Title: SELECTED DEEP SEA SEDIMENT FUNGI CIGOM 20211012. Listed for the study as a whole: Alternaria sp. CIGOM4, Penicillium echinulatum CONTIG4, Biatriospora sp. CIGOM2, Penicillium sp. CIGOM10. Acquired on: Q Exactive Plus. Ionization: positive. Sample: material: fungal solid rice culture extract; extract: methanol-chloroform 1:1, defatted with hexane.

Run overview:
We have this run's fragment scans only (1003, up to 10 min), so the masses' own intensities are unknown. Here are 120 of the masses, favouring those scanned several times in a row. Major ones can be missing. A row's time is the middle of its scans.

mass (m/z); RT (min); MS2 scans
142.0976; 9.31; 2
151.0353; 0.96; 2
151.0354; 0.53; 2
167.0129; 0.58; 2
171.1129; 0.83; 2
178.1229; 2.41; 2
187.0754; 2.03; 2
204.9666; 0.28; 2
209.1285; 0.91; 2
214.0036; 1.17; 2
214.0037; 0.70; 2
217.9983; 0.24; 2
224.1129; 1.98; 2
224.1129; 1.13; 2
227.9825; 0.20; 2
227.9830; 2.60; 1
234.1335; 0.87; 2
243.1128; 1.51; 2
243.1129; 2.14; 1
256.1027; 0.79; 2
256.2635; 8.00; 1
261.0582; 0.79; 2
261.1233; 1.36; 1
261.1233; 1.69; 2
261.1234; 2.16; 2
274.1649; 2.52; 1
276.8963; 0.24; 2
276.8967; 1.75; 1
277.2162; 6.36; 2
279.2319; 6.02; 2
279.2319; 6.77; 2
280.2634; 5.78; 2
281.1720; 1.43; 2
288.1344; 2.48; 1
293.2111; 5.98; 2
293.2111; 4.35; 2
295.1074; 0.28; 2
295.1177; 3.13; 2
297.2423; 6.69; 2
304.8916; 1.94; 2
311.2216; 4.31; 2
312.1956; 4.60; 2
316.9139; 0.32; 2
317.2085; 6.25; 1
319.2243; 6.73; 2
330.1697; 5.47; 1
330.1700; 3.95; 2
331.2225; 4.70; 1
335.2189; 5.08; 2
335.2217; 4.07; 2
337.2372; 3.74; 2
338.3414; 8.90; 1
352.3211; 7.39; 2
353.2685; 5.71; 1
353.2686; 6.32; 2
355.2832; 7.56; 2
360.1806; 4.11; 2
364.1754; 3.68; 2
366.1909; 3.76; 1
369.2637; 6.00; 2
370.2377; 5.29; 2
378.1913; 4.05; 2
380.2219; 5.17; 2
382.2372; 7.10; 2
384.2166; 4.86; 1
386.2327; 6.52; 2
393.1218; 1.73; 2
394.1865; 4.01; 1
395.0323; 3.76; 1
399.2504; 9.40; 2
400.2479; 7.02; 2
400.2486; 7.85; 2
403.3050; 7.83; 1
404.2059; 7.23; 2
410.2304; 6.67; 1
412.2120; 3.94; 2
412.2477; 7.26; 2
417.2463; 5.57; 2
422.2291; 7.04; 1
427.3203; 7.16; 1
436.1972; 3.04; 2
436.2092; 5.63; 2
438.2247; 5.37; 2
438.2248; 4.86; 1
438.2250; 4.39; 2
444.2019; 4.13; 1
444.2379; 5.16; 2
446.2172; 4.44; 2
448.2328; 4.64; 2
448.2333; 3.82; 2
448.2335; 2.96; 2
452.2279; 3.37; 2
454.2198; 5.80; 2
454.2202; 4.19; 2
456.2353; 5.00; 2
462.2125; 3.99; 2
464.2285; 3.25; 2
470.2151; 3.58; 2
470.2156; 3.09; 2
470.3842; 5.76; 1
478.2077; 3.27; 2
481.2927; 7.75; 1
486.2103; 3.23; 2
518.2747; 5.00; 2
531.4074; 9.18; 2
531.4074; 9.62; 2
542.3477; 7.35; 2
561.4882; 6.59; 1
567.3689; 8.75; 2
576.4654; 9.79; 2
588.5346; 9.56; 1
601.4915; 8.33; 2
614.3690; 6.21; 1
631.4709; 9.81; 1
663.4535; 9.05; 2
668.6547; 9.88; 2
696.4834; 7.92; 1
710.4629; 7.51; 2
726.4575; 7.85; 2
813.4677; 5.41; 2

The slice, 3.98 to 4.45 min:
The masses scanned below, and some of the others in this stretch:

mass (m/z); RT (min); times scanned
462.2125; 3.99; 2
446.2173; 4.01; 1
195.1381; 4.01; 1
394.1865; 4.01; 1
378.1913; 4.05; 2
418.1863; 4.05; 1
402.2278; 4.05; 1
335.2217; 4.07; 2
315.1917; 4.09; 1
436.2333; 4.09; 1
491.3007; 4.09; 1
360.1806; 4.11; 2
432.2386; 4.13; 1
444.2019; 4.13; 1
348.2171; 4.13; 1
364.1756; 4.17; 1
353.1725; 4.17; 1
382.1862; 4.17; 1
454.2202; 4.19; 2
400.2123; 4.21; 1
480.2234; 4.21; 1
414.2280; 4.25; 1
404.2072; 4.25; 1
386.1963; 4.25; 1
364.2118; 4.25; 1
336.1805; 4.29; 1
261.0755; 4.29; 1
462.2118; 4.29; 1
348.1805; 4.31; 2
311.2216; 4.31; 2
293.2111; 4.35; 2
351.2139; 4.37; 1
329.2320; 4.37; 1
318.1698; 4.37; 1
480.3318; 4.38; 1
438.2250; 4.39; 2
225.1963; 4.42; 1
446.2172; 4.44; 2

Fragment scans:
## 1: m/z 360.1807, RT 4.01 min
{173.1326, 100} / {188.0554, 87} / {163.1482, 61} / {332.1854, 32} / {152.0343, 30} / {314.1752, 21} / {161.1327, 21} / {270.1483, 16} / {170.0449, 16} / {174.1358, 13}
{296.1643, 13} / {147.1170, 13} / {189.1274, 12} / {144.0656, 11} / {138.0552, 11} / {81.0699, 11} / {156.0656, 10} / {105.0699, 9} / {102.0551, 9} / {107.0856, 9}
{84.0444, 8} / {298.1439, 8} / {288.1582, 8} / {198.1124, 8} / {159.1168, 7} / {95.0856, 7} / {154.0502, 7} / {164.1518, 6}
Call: Likely formula C20H25NO5 ([M+H]+, ion C20H26NO5+). (p = 0.94).
Fragment ions: m/z 332.1854 C19H26NO4+ loss of CO; m/z 314.1752 C19H24NO3+ loss of CH2O2; m/z 298.1439 C18H20NO3+ loss of C2H6O2; m/z 296.1643 C19H22NO2+ loss of CH2O2 + H2O; m/z 270.1483 C17H20NO2+ loss of C3H6O3; m/z 198.1124 C10H16NO3+ loss of C10H10O2; m/z 189.1274 C13H17O+ loss of C7H9NO4; m/z 188.0554 C7H10NO5+ loss of C13H16; m/z 173.1326 C13H17+ loss of C7H9NO5; m/z 170.0449 C7H8NO4+ loss of C13H18O; m/z 163.1482 C12H19+ loss of C8H7NO5; m/z 156.0656 C7H10NO3+; m/z 154.0502 C7H8NO3+; m/z 152.0343 C7H6NO3+; m/z 147.1170 C11H15+; m/z 144.0656 C6H10NO3+; m/z 138.0552 C7H8NO2+; m/z 107.0856 C8H11+; m/z 105.0699 C8H9+; m/z 102.0551 C4H8NO2+; m/z 95.0856 C7H11+; m/z 84.0444 C4H6NO+; m/z 81.0699 C6H9+

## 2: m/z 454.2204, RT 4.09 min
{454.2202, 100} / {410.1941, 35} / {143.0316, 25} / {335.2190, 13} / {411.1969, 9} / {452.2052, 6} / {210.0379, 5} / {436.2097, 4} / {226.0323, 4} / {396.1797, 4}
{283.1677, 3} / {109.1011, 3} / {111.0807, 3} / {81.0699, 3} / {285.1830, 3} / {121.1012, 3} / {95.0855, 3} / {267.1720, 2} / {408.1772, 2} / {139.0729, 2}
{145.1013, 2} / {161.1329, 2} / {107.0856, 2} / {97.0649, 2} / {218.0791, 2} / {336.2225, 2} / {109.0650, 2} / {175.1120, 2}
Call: Likely formula C24H33NO6 ([M+Na]+, ion C24H33NNaO6+). (p = 0.98).
Fragment ions: m/z 454.2202 C24H33NNaO6+ precursor; m/z 436.2097 C24H31NNaO5+ loss of H2O; m/z 410.1941 C22H29NNaO5+ loss of C2H4O; m/z 408.1772 C22H27NNaO5+ loss of C2H6O; m/z 285.1830 C17H26NaO2+ loss of C7H7NO4; m/z 283.1677 C17H24NaO2+ loss of C7H9NO4; m/z 267.1720 C17H24NaO+ loss of C7H9NO5; m/z 226.0323 C7H9NNaO6+; m/z 218.0791 C10H13NNaO3+; m/z 210.0379 C7H9NNaO5+; m/z 175.1120 C12H15O+; m/z 145.1013 C11H13+; m/z 143.0316 C4H8NaO4+; m/z 139.0729 C6H12NaO2+; m/z 121.1012 C9H13+; m/z 111.0807 C7H11O+; m/z 109.1011 C8H13+; m/z 109.0650 C7H9O+; m/z 107.0856 C8H11+; m/z 97.0649 C6H9O+; m/z 95.0855 C7H11+; m/z 81.0699 C6H9+

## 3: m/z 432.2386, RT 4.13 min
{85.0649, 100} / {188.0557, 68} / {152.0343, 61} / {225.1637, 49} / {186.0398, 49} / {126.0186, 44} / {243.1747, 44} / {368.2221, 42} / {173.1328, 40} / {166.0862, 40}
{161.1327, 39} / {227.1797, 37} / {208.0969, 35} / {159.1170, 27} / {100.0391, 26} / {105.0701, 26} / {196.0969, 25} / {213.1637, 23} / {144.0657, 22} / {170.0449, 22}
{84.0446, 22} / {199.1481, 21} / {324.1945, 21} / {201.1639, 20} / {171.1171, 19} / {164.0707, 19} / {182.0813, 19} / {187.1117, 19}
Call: Likely formula C24H33NO6 ([M+H]+, ion C24H34NO6+). (p = 0.93).
Fragment ions: m/z 368.2221 C23H30NO3+ loss of CH2O2 + H2O; m/z 243.1747 C17H23O+ loss of C7H11NO5; m/z 227.1797 C17H23+; m/z 225.1637 C17H21+; m/z 213.1637 C16H21+; m/z 208.0969 C11H14NO3+; m/z 201.1639 C15H21+; m/z 199.1481 C15H19+; m/z 196.0969 C10H14NO3+; m/z 188.0557 C7H10NO5+; m/z 187.1117 C13H15O+; m/z 186.0398 C7H8NO5+; m/z 182.0813 C9H12NO3+; m/z 173.1328 C13H17+; m/z 171.1171 C13H15+; m/z 170.0449 C7H8NO4+; m/z 166.0862 C9H12NO2+; m/z 164.0707 C9H10NO2+; m/z 152.0343 C7H6NO3+; m/z 144.0657 C6H10NO3+; m/z 126.0186 C5H4NO3+; m/z 105.0701 C8H9+; m/z 100.0391 C4H6NO2+; m/z 85.0649 C5H9O+; m/z 84.0446 C4H6NO+

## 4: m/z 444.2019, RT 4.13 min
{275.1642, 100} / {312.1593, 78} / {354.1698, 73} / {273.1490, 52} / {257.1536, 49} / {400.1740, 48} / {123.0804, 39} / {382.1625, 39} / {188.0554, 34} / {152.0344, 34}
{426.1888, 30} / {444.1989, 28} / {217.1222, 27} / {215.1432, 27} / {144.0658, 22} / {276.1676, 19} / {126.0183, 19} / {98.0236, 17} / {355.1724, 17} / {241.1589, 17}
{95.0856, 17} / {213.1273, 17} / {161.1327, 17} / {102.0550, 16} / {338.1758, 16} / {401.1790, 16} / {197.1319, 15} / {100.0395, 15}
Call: Best ion formula, uncertain: C24H30NO7+. (p = 0.87). Likely class: Benzene and substituted derivatives.
Fragment ions: m/z 444.1989 C24H30NO7+ precursor; m/z 354.1698 C21H24NO4+ loss of C3H6O3; m/z 338.1758 C21H24NO3+ loss of C3H6O4; m/z 312.1593 C19H22NO3+ loss of C5H8O4; m/z 275.1642 C17H23O3+ loss of C7H7NO4; m/z 273.1490 C17H21O3+ loss of C7H9NO4; m/z 257.1536 C17H21O2+ loss of C7H9NO5; m/z 241.1589 C17H21O+; m/z 217.1222 C14H17O2+; m/z 215.1432 C15H19O+; m/z 213.1273 C15H17O+; m/z 197.1319 C15H17+; m/z 188.0554 C7H10NO5+; m/z 152.0344 C7H6NO3+; m/z 144.0658 C6H10NO3+; m/z 126.0183 C5H4NO3+; m/z 123.0804 C8H11O+; m/z 102.0550 C4H8NO2+; m/z 100.0395 C4H6NO2+; m/z 98.0236 C4H4NO2+; m/z 95.0856 C7H11+

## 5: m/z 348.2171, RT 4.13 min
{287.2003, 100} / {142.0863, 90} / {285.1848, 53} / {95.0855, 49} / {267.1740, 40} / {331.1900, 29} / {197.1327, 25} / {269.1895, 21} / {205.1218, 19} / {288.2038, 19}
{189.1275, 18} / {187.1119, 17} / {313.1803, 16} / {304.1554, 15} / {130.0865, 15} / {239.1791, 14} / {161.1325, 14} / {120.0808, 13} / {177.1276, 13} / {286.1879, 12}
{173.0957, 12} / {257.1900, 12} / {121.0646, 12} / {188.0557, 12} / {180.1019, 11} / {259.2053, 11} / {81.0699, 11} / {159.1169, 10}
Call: Ion formula C20H30NO4+; adduct and structure open. (p = 0.99).
Fragment ions: m/z 331.1900 C20H27O4+ loss of NH3; m/z 313.1803 C20H25O3+ loss of H2O + NH3; m/z 304.1554 C17H22NO4+ loss of C3H8; m/z 287.2003 C19H27O2+ loss of CH3NO2; m/z 285.1848 C19H25O2+ loss of CH5NO2; m/z 269.1895 C19H25O+ loss of CH5NO3; m/z 267.1740 C19H23O+; m/z 259.2053 C18H27O+ loss of C2H3NO3; m/z 257.1900 C18H25O+ loss of C2H5NO3; m/z 239.1791 C18H23+ loss of C2H7NO4; m/z 205.1218 C13H17O2+ loss of C7H13NO2; m/z 197.1327 C15H17+ loss of C5H13NO4; m/z 189.1275 C13H17O+ loss of C7H13NO3; m/z 187.1119 C13H15O+ loss of C7H15NO3; m/z 180.1019 C10H14NO2+ loss of C10H16O2; m/z 177.1276 C12H17O+ loss of C8H13NO3; m/z 173.0957 C12H13O+ loss of C8H17NO3; m/z 121.0646 C8H9O+; m/z 95.0855 C7H11+; m/z 81.0699 C6H9+

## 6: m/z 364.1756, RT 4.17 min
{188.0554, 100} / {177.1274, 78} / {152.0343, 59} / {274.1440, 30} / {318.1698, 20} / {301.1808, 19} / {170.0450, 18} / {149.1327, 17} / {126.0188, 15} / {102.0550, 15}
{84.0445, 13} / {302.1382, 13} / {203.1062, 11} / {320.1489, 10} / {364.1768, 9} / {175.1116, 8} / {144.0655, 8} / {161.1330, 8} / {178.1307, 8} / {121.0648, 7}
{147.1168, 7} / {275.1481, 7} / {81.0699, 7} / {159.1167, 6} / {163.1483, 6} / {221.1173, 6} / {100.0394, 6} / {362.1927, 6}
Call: Likely formula C19H25NO6 ([M+H]+, ion C19H26NO6+). (p = 0.97).
Fragment ions: m/z 364.1768 C19H26NO6+ precursor; m/z 320.1489 C17H22NO5+ loss of C2H4O; m/z 318.1698 C18H24NO4+ loss of CH2O2; m/z 302.1382 C17H20NO4+ loss of C2H6O2; m/z 274.1440 C16H20NO3+ loss of C3H6O3; m/z 221.1173 C13H17O3+ loss of C6H9NO3; m/z 203.1062 C13H15O2+ loss of C6H11NO4; m/z 188.0554 C7H10NO5+ loss of C12H16O; m/z 177.1274 C12H17O+ loss of C7H9NO5; m/z 175.1116 C12H15O+ loss of C7H11NO5; m/z 170.0450 C7H8NO4+ loss of C12H18O2; m/z 163.1483 C12H19+; m/z 152.0343 C7H6NO3+; m/z 149.1327 C11H17+; m/z 147.1168 C11H15+; m/z 144.0655 C6H10NO3+; m/z 126.0188 C5H4NO3+; m/z 121.0648 C8H9O+; m/z 102.0550 C4H8NO2+; m/z 100.0394 C4H6NO2+; m/z 84.0445 C4H6NO+; m/z 81.0699 C6H9+

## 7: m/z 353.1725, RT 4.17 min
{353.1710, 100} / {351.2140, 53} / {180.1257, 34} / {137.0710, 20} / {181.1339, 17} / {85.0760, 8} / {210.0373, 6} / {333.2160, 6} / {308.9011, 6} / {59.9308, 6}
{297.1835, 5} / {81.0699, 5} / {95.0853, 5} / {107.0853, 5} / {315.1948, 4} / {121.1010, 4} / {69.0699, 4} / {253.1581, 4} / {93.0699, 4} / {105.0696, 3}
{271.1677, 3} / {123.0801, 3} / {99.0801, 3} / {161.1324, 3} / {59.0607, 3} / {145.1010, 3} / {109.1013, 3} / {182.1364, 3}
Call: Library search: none. Formula: undetermined. By mass alone: 145.1010 C11H13+, 137.0710 C7H9N2O+, 123.0801 C8H11O+, 121.1010 C9H13+, 109.1013 C8H13+, 107.0853 C8H11+, 105.0696 C8H9+, 99.0801 C6H11O+, 95.0853 C7H11+, 93.0699 C7H9+, 85.0760 C4H9N2+, 81.0699 C6H9+, 69.0699 C5H9+, 59.0607 C2H7N2+.

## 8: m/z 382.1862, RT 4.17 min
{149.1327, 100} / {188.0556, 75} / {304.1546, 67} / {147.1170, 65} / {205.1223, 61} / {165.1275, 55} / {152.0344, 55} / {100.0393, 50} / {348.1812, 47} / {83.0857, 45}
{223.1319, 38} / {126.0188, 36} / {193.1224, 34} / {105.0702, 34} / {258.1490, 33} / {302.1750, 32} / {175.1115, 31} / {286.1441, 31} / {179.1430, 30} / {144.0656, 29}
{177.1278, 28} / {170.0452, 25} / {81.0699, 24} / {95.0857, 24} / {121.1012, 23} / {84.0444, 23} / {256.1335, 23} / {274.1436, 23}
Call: Best ion formula, uncertain: C19H28NO7+. (p = 0.86).
Fragment ions: m/z 304.1546 C17H22NO4+ loss of C2H6O3; m/z 302.1750 C18H24NO3+ loss of CH4O4; m/z 286.1441 C17H20NO3+; m/z 274.1436 C16H20NO3+ loss of C3H8O4; m/z 258.1490 C16H20NO2+ loss of C3H8O5; m/z 256.1335 C16H18NO2+; m/z 205.1223 C13H17O2+ loss of C6H11NO5; m/z 193.1224 C12H17O2+ loss of C7H11NO5; m/z 188.0556 C7H10NO5+ loss of C12H18O2; m/z 179.1430 C12H19O+; m/z 177.1278 C12H17O+; m/z 175.1115 C12H15O+; m/z 170.0452 C7H8NO4+; m/z 165.1275 C11H17O+; m/z 152.0344 C7H6NO3+; m/z 149.1327 C11H17+; m/z 147.1170 C11H15+; m/z 144.0656 C6H10NO3+; m/z 126.0188 C5H4NO3+; m/z 121.1012 C9H13+; m/z 105.0702 C8H9+; m/z 100.0393 C4H6NO2+; m/z 95.0857 C7H11+; m/z 84.0444 C4H6NO+; m/z 83.0857 C6H11+; m/z 81.0699 C6H9+

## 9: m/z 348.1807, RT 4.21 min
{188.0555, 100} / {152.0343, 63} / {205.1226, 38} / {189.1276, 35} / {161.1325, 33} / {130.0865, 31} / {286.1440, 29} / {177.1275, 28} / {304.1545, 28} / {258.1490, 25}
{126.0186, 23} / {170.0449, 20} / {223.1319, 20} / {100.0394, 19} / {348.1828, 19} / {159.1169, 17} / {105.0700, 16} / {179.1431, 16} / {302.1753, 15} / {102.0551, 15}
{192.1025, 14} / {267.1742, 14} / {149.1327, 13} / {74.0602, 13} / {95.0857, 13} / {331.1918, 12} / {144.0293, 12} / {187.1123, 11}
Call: Ion formula C19H26NO5+; adduct and structure open. (p = 1.00).
Fragment ions: m/z 348.1828 C19H26NO5+ precursor; m/z 304.1545 C17H22NO4+ loss of C2H4O; m/z 302.1753 C18H24NO3+ loss of CH2O2; m/z 286.1440 C17H20NO3+ loss of C2H6O2; m/z 258.1490 C16H20NO2+ loss of C3H6O3; m/z 205.1226 C13H17O2+ loss of C6H9NO3; m/z 192.1025 C11H14NO2+ loss of C8H12O3; m/z 189.1276 C13H17O+ loss of C6H9NO4; m/z 188.0555 C7H10NO5+ loss of C12H16; m/z 187.1123 C13H15O+ loss of C6H11NO4; m/z 179.1431 C12H19O+ loss of C7H7NO4; m/z 177.1275 C12H17O+ loss of C7H9NO4; m/z 170.0449 C7H8NO4+ loss of C12H18O; m/z 152.0343 C7H6NO3+ loss of C12H20O2; m/z 149.1327 C11H17+ loss of C8H9NO5; m/z 144.0293 C5H6NO4+; m/z 130.0865 C6H12NO2+; m/z 126.0186 C5H4NO3+; m/z 105.0700 C8H9+; m/z 102.0551 C4H8NO2+; m/z 100.0394 C4H6NO2+; m/z 95.0857 C7H11+; m/z 74.0602 C3H8NO+

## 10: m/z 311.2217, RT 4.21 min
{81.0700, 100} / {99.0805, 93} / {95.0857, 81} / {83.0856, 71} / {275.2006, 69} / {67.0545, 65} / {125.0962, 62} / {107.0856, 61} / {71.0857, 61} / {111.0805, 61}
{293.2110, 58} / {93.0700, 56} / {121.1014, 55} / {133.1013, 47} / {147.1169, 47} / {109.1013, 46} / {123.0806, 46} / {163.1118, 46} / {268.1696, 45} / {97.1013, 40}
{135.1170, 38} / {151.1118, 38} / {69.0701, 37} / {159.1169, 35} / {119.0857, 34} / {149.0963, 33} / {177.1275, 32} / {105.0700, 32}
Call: Ion formula C18H31O4+; adduct and structure open. (p = 1.00).
Fragment ions: m/z 293.2110 C18H29O3+ loss of H2O; m/z 275.2006 C18H27O2+ loss of 2 H2O; m/z 177.1275 C12H17O+ loss of C6H14O3; m/z 163.1118 C11H15O+ loss of C7H16O3; m/z 151.1118 C10H15O+ loss of C8H16O3; m/z 149.0963 C10H13O+ loss of C8H18O3; m/z 147.1169 C11H15+ loss of C7H16O4; m/z 135.1170 C10H15+ loss of C8H16O4; m/z 133.1013 C10H13+ loss of C8H18O4; m/z 125.0962 C8H13O+ loss of C10H18O3; m/z 123.0806 C8H11O+ loss of C10H20O3; m/z 121.1014 C9H13+ loss of C9H18O4; m/z 119.0857 C9H11+ loss of C9H20O4; m/z 111.0805 C7H11O+; m/z 109.1013 C8H13+; m/z 107.0856 C8H11+; m/z 105.0700 C8H9+; m/z 99.0805 C6H11O+; m/z 97.1013 C7H13+; m/z 95.0857 C7H11+; m/z 93.0700 C7H9+; m/z 83.0856 C6H11+; m/z 81.0700 C6H9+; m/z 71.0857 C5H11+; m/z 69.0701 C5H9+; m/z 67.0545 C5H7+

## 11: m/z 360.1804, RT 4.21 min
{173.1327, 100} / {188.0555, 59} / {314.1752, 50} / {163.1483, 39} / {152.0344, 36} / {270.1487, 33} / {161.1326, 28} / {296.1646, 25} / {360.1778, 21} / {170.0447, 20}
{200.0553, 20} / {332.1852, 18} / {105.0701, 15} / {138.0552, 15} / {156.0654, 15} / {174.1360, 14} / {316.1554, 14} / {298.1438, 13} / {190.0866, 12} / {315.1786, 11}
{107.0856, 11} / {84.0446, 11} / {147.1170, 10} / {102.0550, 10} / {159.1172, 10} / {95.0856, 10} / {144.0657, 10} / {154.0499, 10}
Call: Ion formula C20H26NO5+; adduct and structure open. (p = 1.00).
Fragment ions: m/z 360.1778 C20H26NO5+ precursor; m/z 332.1852 C19H26NO4+ loss of CO; m/z 316.1554 C18H22NO4+ loss of C2H4O; m/z 314.1752 C19H24NO3+ loss of CH2O2; m/z 298.1438 C18H20NO3+ loss of C2H6O2; m/z 296.1646 C19H22NO2+ loss of CH2O2 + H2O; m/z 270.1487 C17H20NO2+ loss of C3H6O3; m/z 200.0553 C8H10NO5+ loss of C12H16; m/z 190.0866 C11H12NO2+ loss of C9H14O3; m/z 188.0555 C7H10NO5+ loss of C13H16; m/z 173.1327 C13H17+ loss of C7H9NO5; m/z 170.0447 C7H8NO4+ loss of C13H18O; m/z 163.1483 C12H19+ loss of C8H7NO5; m/z 156.0654 C7H10NO3+; m/z 154.0499 C7H8NO3+; m/z 152.0344 C7H6NO3+; m/z 147.1170 C11H15+; m/z 144.0657 C6H10NO3+; m/z 138.0552 C7H8NO2+; m/z 107.0856 C8H11+; m/z 105.0701 C8H9+; m/z 102.0550 C4H8NO2+; m/z 95.0856 C7H11+; m/z 84.0446 C4H6NO+

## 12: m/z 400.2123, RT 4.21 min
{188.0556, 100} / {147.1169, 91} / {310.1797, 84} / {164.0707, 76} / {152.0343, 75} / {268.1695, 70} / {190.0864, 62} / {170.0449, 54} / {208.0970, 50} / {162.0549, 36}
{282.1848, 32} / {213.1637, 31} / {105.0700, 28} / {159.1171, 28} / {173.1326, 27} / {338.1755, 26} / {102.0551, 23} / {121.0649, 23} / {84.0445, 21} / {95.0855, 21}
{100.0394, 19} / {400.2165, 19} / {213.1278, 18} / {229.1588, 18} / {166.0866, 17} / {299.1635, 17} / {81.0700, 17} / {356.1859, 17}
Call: Likely formula C23H29NO5 ([M+H]+, ion C23H30NO5+). (p = 0.75).
Fragment ions: m/z 400.2165 C23H30NO5+ precursor; m/z 356.1859 C21H26NO4+ loss of C2H4O; m/z 338.1755 C21H24NO3+ loss of C2H6O2; m/z 310.1797 C20H24NO2+ loss of C3H6O3; m/z 299.1635 C19H23O3+ loss of C4H7NO2; m/z 282.1848 C19H24NO+ loss of C4H6O4; m/z 268.1695 C18H22NO+ loss of C5H8O4; m/z 229.1588 C16H21O+ loss of C7H9NO4; m/z 213.1637 C16H21+ loss of C7H9NO5; m/z 213.1278 C15H17O+ loss of C8H13NO4; m/z 208.0970 C11H14NO3+ loss of C12H16O2; m/z 190.0864 C11H12NO2+; m/z 188.0556 C7H10NO5+; m/z 173.1326 C13H17+; m/z 170.0449 C7H8NO4+; m/z 166.0866 C9H12NO2+; m/z 164.0707 C9H10NO2+; m/z 162.0549 C9H8NO2+; m/z 152.0343 C7H6NO3+; m/z 147.1169 C11H15+; m/z 121.0649 C8H9O+; m/z 105.0700 C8H9+; m/z 102.0551 C4H8NO2+; m/z 100.0394 C4H6NO2+; m/z 95.0855 C7H11+; m/z 84.0445 C4H6NO+; m/z 81.0700 C6H9+

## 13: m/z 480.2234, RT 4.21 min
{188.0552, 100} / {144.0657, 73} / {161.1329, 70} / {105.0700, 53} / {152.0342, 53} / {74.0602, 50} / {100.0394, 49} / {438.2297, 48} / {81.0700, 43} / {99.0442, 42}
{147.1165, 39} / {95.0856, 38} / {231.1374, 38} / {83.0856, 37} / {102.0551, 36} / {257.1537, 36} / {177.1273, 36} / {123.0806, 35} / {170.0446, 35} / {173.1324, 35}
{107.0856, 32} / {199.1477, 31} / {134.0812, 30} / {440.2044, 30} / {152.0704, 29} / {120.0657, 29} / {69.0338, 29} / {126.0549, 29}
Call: Best ion formula, uncertain: C24H34NO9+. (p = 0.57).
Fragment ions: m/z 440.2044 C22H32O9+•; m/z 257.1537 C17H21O2+; m/z 231.1374 C15H19O2+; m/z 199.1477 C15H19+; m/z 188.0552 C7H10NO5+; m/z 177.1273 C12H17O+; m/z 173.1324 C13H17+; m/z 170.0446 C7H8NO4+; m/z 152.0704 C8H10NO2+; m/z 152.0342 C7H6NO3+; m/z 147.1165 C11H15+; m/z 144.0657 C6H10NO3+; m/z 134.0812 C5H12NO3+; m/z 126.0549 C6H8NO2+; m/z 123.0806 C8H11O+; m/z 120.0657 C4H10NO3+; m/z 107.0856 C8H11+; m/z 105.0700 C8H9+; m/z 102.0551 C4H8NO2+; m/z 100.0394 C4H6NO2+; m/z 99.0442 C5H7O2+; m/z 95.0856 C7H11+; m/z 83.0856 C6H11+; m/z 81.0700 C6H9+; m/z 74.0602 C3H8NO+; m/z 69.0338 C4H5O+

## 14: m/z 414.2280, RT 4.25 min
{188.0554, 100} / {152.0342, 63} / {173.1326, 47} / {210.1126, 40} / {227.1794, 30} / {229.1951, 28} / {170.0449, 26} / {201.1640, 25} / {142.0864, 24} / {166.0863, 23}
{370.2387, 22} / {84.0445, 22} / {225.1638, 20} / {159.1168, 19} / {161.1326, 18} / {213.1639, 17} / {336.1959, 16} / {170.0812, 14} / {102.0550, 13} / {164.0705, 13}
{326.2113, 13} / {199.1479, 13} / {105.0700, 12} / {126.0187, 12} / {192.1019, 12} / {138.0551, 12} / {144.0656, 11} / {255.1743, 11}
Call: Likely formula C24H31NO5 ([M+H]+, ion C24H32NO5+). (p = 0.95).
Fragment ions: m/z 370.2387 C23H32NO3+ loss of CO2; m/z 336.1959 C22H26NO2+ loss of C2H6O3; m/z 326.2113 C21H28NO2+ loss of C3H4O3; m/z 255.1743 C18H23O+ loss of C6H9NO4; m/z 229.1951 C17H25+ loss of C7H7NO5; m/z 227.1794 C17H23+ loss of C7H9NO5; m/z 225.1638 C17H21+ loss of C7H11NO5; m/z 213.1639 C16H21+; m/z 210.1126 C11H16NO3+; m/z 201.1640 C15H21+; m/z 199.1479 C15H19+; m/z 192.1019 C11H14NO2+; m/z 188.0554 C7H10NO5+; m/z 173.1326 C13H17+; m/z 170.0812 C8H12NO3+; m/z 170.0449 C7H8NO4+; m/z 166.0863 C9H12NO2+; m/z 164.0705 C9H10NO2+; m/z 152.0342 C7H6NO3+; m/z 144.0656 C6H10NO3+; m/z 142.0864 C7H12NO2+; m/z 138.0551 C7H8NO2+; m/z 126.0187 C5H4NO3+; m/z 105.0700 C8H9+; m/z 102.0550 C4H8NO2+; m/z 84.0445 C4H6NO+

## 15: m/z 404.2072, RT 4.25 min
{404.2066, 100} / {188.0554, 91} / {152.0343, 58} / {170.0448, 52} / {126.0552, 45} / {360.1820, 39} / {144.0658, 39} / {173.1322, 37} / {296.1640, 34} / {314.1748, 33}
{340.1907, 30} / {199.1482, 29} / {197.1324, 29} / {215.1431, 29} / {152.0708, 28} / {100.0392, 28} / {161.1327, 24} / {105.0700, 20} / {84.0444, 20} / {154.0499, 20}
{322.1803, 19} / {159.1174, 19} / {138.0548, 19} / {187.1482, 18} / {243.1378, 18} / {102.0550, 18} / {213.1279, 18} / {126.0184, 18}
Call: Likely formula C22H29NO6 ([M+H]+, ion C22H30NO6+). (p = 0.93).
Fragment ions: m/z 404.2066 C22H30NO6+ precursor; m/z 360.1820 C20H26NO5+ loss of C2H4O; m/z 340.1907 C21H26NO3+ loss of CH2O2 + H2O; m/z 322.1803 C21H24NO2+; m/z 314.1748 C19H24NO3+ loss of C3H6O3; m/z 296.1640 C19H22NO2+ loss of C3H8O4; m/z 243.1378 C16H19O2+ loss of C6H11NO4; m/z 215.1431 C15H19O+ loss of C7H11NO5; m/z 213.1279 C15H17O+ loss of C7H13NO5; m/z 199.1482 C15H19+; m/z 197.1324 C15H17+; m/z 188.0554 C7H10NO5+; m/z 187.1482 C14H19+; m/z 173.1322 C13H17+; m/z 170.0448 C7H8NO4+; m/z 154.0499 C7H8NO3+; m/z 152.0708 C8H10NO2+; m/z 152.0343 C7H6NO3+; m/z 144.0658 C6H10NO3+; m/z 138.0548 C7H8NO2+; m/z 126.0552 C6H8NO2+; m/z 126.0184 C5H4NO3+; m/z 105.0700 C8H9+; m/z 102.0550 C4H8NO2+; m/z 100.0392 C4H6NO2+; m/z 84.0444 C4H6NO+

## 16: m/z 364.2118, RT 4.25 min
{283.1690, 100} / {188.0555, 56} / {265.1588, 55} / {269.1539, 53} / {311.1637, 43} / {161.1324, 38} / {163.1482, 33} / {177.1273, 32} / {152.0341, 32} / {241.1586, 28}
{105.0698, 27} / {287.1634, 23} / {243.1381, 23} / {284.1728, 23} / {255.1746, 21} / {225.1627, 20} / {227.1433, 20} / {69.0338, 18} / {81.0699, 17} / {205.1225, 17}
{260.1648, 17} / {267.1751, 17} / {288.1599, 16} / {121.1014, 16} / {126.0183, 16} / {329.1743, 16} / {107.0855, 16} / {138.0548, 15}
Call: Ion formula C20H30NO5+; adduct and structure open. (p = 0.98).
Fragment ions: m/z 329.1743 C20H25O4+ loss of H2O + NH3; m/z 311.1637 C20H23O3+ loss of 2 H2O + NH3; m/z 288.1599 C17H22NO3+ loss of C3H8O2; m/z 287.1634 C18H23O3+ loss of C2H7NO2; m/z 283.1690 C19H23O2+; m/z 269.1539 C18H21O2+; m/z 267.1751 C19H23O+; m/z 265.1588 C19H21O+; m/z 260.1648 C16H22NO2+ loss of C4H8O3; m/z 255.1746 C18H23O+ loss of C2H7NO4; m/z 243.1381 C16H19O2+ loss of C4H11NO3; m/z 241.1586 C17H21O+ loss of C3H9NO4; m/z 227.1433 C16H19O+ loss of C4H11NO4; m/z 205.1225 C13H17O2+ loss of C7H13NO3; m/z 188.0555 C7H10NO5+ loss of C13H20; m/z 177.1273 C12H17O+ loss of C8H13NO4; m/z 163.1482 C12H19+; m/z 152.0341 C7H6NO3+; m/z 121.1014 C9H13+; m/z 107.0855 C8H11+; m/z 105.0698 C8H9+; m/z 81.0699 C6H9+; m/z 69.0338 C4H5O+

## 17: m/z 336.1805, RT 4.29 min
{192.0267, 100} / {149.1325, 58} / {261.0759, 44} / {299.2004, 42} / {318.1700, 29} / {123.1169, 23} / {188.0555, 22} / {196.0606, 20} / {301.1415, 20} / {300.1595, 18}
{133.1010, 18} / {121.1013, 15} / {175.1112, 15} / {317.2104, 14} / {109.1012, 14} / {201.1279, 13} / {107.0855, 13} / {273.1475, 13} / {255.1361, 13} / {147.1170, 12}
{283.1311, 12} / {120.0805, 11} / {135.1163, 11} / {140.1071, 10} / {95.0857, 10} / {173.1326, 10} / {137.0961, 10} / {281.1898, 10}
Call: Best ion formula, uncertain: C18H26NO5+. (p = 0.89).
Fragment ions: m/z 318.1700 C18H24NO4+ loss of H2O; m/z 300.1595 C18H22NO3+ loss of 2 H2O; m/z 201.1279 C14H17O+ loss of C4H9NO4; m/z 196.0606 C9H10NO4+ loss of C9H16O; m/z 188.0555 C7H10NO5+ loss of C11H16; m/z 175.1112 C12H15O+ loss of C6H11NO4; m/z 173.1326 C13H17+ loss of C5H9NO5; m/z 149.1325 C11H17+ loss of C7H9NO5; m/z 147.1170 C11H15+ loss of C7H11NO5; m/z 137.0961 C9H13O+ loss of C9H13NO4; m/z 135.1163 C10H15+; m/z 133.1010 C10H13+; m/z 123.1169 C9H15+; m/z 121.1013 C9H13+; m/z 109.1012 C8H13+; m/z 107.0855 C8H11+; m/z 95.0857 C7H11+

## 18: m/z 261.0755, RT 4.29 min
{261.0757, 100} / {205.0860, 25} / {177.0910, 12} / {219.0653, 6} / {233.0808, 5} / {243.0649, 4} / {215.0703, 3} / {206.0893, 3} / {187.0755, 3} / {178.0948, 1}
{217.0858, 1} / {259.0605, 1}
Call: Ion formula C14H13O5+; adduct and structure open. (p = 0.99).
Fragment ions: m/z 261.0757 C14H13O5+ precursor; m/z 243.0649 C14H11O4+ loss of H2O; m/z 233.0808 C13H13O4+ loss of CO; m/z 219.0653 C12H11O4+ loss of C2H2O; m/z 217.0858 C13H13O3+ loss of CO2; m/z 215.0703 C13H11O3+ loss of CH2O2; m/z 205.0860 C12H13O3+ loss of C2O2; m/z 187.0755 C12H11O2+ loss of C2H2O3; m/z 177.0910 C11H13O2+ loss of C3O3

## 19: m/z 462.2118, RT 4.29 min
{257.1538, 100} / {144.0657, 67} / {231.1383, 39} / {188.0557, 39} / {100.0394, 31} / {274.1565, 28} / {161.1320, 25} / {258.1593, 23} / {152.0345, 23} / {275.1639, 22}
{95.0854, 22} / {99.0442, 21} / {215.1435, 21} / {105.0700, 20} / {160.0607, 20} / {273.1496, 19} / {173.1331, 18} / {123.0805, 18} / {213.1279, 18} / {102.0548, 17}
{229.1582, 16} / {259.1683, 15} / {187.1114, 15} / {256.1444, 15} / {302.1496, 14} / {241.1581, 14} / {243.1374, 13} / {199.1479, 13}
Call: Best ion formula, uncertain: C24H32NO8+. (p = 0.71).
Fragment ions: m/z 275.1639 C17H23O3+ loss of C7H9NO5; m/z 274.1565 C17H22O3+•; m/z 273.1496 C17H21O3+ loss of C7H11NO5; m/z 257.1538 C17H21O2+; m/z 243.1374 C16H19O2+; m/z 241.1581 C17H21O+; m/z 231.1383 C15H19O2+; m/z 229.1582 C16H21O+; m/z 215.1435 C15H19O+; m/z 213.1279 C15H17O+; m/z 199.1479 C15H19+; m/z 188.0557 C7H10NO5+; m/z 187.1114 C13H15O+; m/z 173.1331 C13H17+; m/z 160.0607 C6H10NO4+; m/z 152.0345 C7H6NO3+; m/z 144.0657 C6H10NO3+; m/z 123.0805 C8H11O+; m/z 105.0700 C8H9+; m/z 102.0548 C4H8NO2+; m/z 100.0394 C4H6NO2+; m/z 99.0442 C5H7O2+; m/z 95.0854 C7H11+

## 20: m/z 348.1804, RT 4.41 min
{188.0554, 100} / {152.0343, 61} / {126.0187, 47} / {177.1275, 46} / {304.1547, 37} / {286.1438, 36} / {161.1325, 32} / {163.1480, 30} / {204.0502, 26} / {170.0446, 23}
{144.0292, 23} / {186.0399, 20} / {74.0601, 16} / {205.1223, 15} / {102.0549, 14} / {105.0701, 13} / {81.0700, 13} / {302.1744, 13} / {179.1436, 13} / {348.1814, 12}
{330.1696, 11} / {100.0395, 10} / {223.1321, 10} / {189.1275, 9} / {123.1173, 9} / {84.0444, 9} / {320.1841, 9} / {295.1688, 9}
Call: Likely formula C19H25NO5 ([M+H]+, ion C19H26NO5+). (p = 0.98).
Fragment ions: m/z 348.1814 C19H26NO5+ precursor; m/z 330.1696 C19H24NO4+ loss of H2O; m/z 304.1547 C17H22NO4+ loss of C2H4O; m/z 302.1744 C18H24NO3+ loss of CH2O2; m/z 286.1438 C17H20NO3+ loss of C2H6O2; m/z 223.1321 C13H19O3+ loss of C6H7NO2; m/z 205.1223 C13H17O2+ loss of C6H9NO3; m/z 189.1275 C13H17O+ loss of C6H9NO4; m/z 188.0554 C7H10NO5+ loss of C12H16; m/z 186.0399 C7H8NO5+ loss of C12H18; m/z 179.1436 C12H19O+ loss of C7H7NO4; m/z 177.1275 C12H17O+ loss of C7H9NO4; m/z 170.0446 C7H8NO4+ loss of C12H18O; m/z 163.1480 C12H19+ loss of C7H7NO5; m/z 152.0343 C7H6NO3+ loss of C12H20O2; m/z 144.0292 C5H6NO4+; m/z 126.0187 C5H4NO3+; m/z 123.1173 C9H15+; m/z 105.0701 C8H9+; m/z 102.0549 C4H8NO2+; m/z 100.0395 C4H6NO2+; m/z 84.0444 C4H6NO+; m/z 81.0700 C6H9+; m/z 74.0601 C3H8NO+

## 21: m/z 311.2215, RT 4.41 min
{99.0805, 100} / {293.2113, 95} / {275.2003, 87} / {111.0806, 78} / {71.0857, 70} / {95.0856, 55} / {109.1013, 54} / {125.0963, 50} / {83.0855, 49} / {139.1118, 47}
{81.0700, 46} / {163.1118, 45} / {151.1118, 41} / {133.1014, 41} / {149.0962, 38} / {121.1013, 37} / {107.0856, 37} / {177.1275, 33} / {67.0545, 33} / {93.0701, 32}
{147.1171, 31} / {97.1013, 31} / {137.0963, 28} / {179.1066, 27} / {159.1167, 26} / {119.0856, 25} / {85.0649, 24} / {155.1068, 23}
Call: Ion formula C18H31O4+; adduct and structure open. (p = 1.00).
Fragment ions: m/z 293.2113 C18H29O3+ loss of H2O; m/z 275.2003 C18H27O2+ loss of 2 H2O; m/z 179.1066 C11H15O2+ loss of C7H16O2; m/z 177.1275 C12H17O+ loss of C6H14O3; m/z 163.1118 C11H15O+ loss of C7H16O3; m/z 155.1068 C9H15O2+ loss of C9H16O2; m/z 151.1118 C10H15O+ loss of C8H16O3; m/z 149.0962 C10H13O+ loss of C8H18O3; m/z 147.1171 C11H15+ loss of C7H16O4; m/z 139.1118 C9H15O+ loss of C9H16O3; m/z 137.0963 C9H13O+ loss of C9H18O3; m/z 133.1014 C10H13+ loss of C8H18O4; m/z 125.0963 C8H13O+ loss of C10H18O3; m/z 121.1013 C9H13+ loss of C9H18O4; m/z 119.0856 C9H11+ loss of C9H20O4; m/z 111.0806 C7H11O+; m/z 109.1013 C8H13+; m/z 107.0856 C8H11+; m/z 99.0805 C6H11O+; m/z 97.1013 C7H13+; m/z 95.0856 C7H11+; m/z 93.0701 C7H9+; m/z 85.0649 C5H9O+; m/z 83.0855 C6H11+; m/z 81.0700 C6H9+; m/z 71.0857 C5H11+; m/z 67.0545 C5H7+

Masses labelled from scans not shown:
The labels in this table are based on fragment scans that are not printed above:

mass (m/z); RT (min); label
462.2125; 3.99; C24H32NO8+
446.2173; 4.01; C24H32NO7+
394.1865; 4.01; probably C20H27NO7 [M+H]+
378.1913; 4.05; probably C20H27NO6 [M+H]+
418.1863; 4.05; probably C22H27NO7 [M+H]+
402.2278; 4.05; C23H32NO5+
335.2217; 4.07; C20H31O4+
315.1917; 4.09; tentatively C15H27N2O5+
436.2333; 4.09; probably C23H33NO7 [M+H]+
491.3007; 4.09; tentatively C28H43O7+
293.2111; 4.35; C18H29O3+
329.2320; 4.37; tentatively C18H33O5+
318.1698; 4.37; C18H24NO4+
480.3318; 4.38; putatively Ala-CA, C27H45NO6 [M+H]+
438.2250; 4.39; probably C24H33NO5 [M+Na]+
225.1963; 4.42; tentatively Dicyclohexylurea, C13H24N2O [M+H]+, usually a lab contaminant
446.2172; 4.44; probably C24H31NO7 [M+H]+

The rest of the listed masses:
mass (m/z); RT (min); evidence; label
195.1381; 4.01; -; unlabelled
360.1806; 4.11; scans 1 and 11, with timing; probably [M+H-H2O]+ of the molecule that gives 378.1913 (C20H27NO6)
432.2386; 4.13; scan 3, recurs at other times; probably C24H33NO6 [M+H]+ (perhaps background, or a peak's tail)
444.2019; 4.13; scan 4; tentatively C24H30NO7+
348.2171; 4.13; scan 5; C20H30NO4+
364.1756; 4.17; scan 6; probably C19H25NO6 [M+H]+
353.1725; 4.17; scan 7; unlabelled
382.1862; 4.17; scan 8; tentatively C19H28NO7+
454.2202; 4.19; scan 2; probably C24H33NO6 [M+Na]+
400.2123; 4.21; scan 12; probably C23H29NO5 [M+H]+
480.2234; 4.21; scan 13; tentatively C24H34NO9+
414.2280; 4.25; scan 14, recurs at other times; probably C24H31NO5 [M+H]+ (perhaps background, or a peak's tail)
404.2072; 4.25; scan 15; probably C22H29NO6 [M+H]+
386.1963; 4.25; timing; probably [M+H-H2O]+ of the molecule that gives 404.2072 (C22H29NO6)
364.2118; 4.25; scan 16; C20H30NO5+
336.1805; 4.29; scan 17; tentatively C18H26NO5+
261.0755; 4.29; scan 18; C14H13O5+
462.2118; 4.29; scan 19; tentatively C24H32NO8+
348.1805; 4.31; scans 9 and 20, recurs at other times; probably C19H25NO5 [M+H]+ (perhaps background, or a peak's tail)
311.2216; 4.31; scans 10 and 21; C18H31O4+
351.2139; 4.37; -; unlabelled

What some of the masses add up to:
- At 4.05 min, 2 masses probably come from one molecule, C20H27NO6: 378.1913 [M+H]+ and 360.1806 [M+H-H2O]+.
- At 4.25 min, 2 masses probably come from one molecule, C22H29NO6: 404.2072 [M+H]+ and 386.1963 [M+H-H2O]+.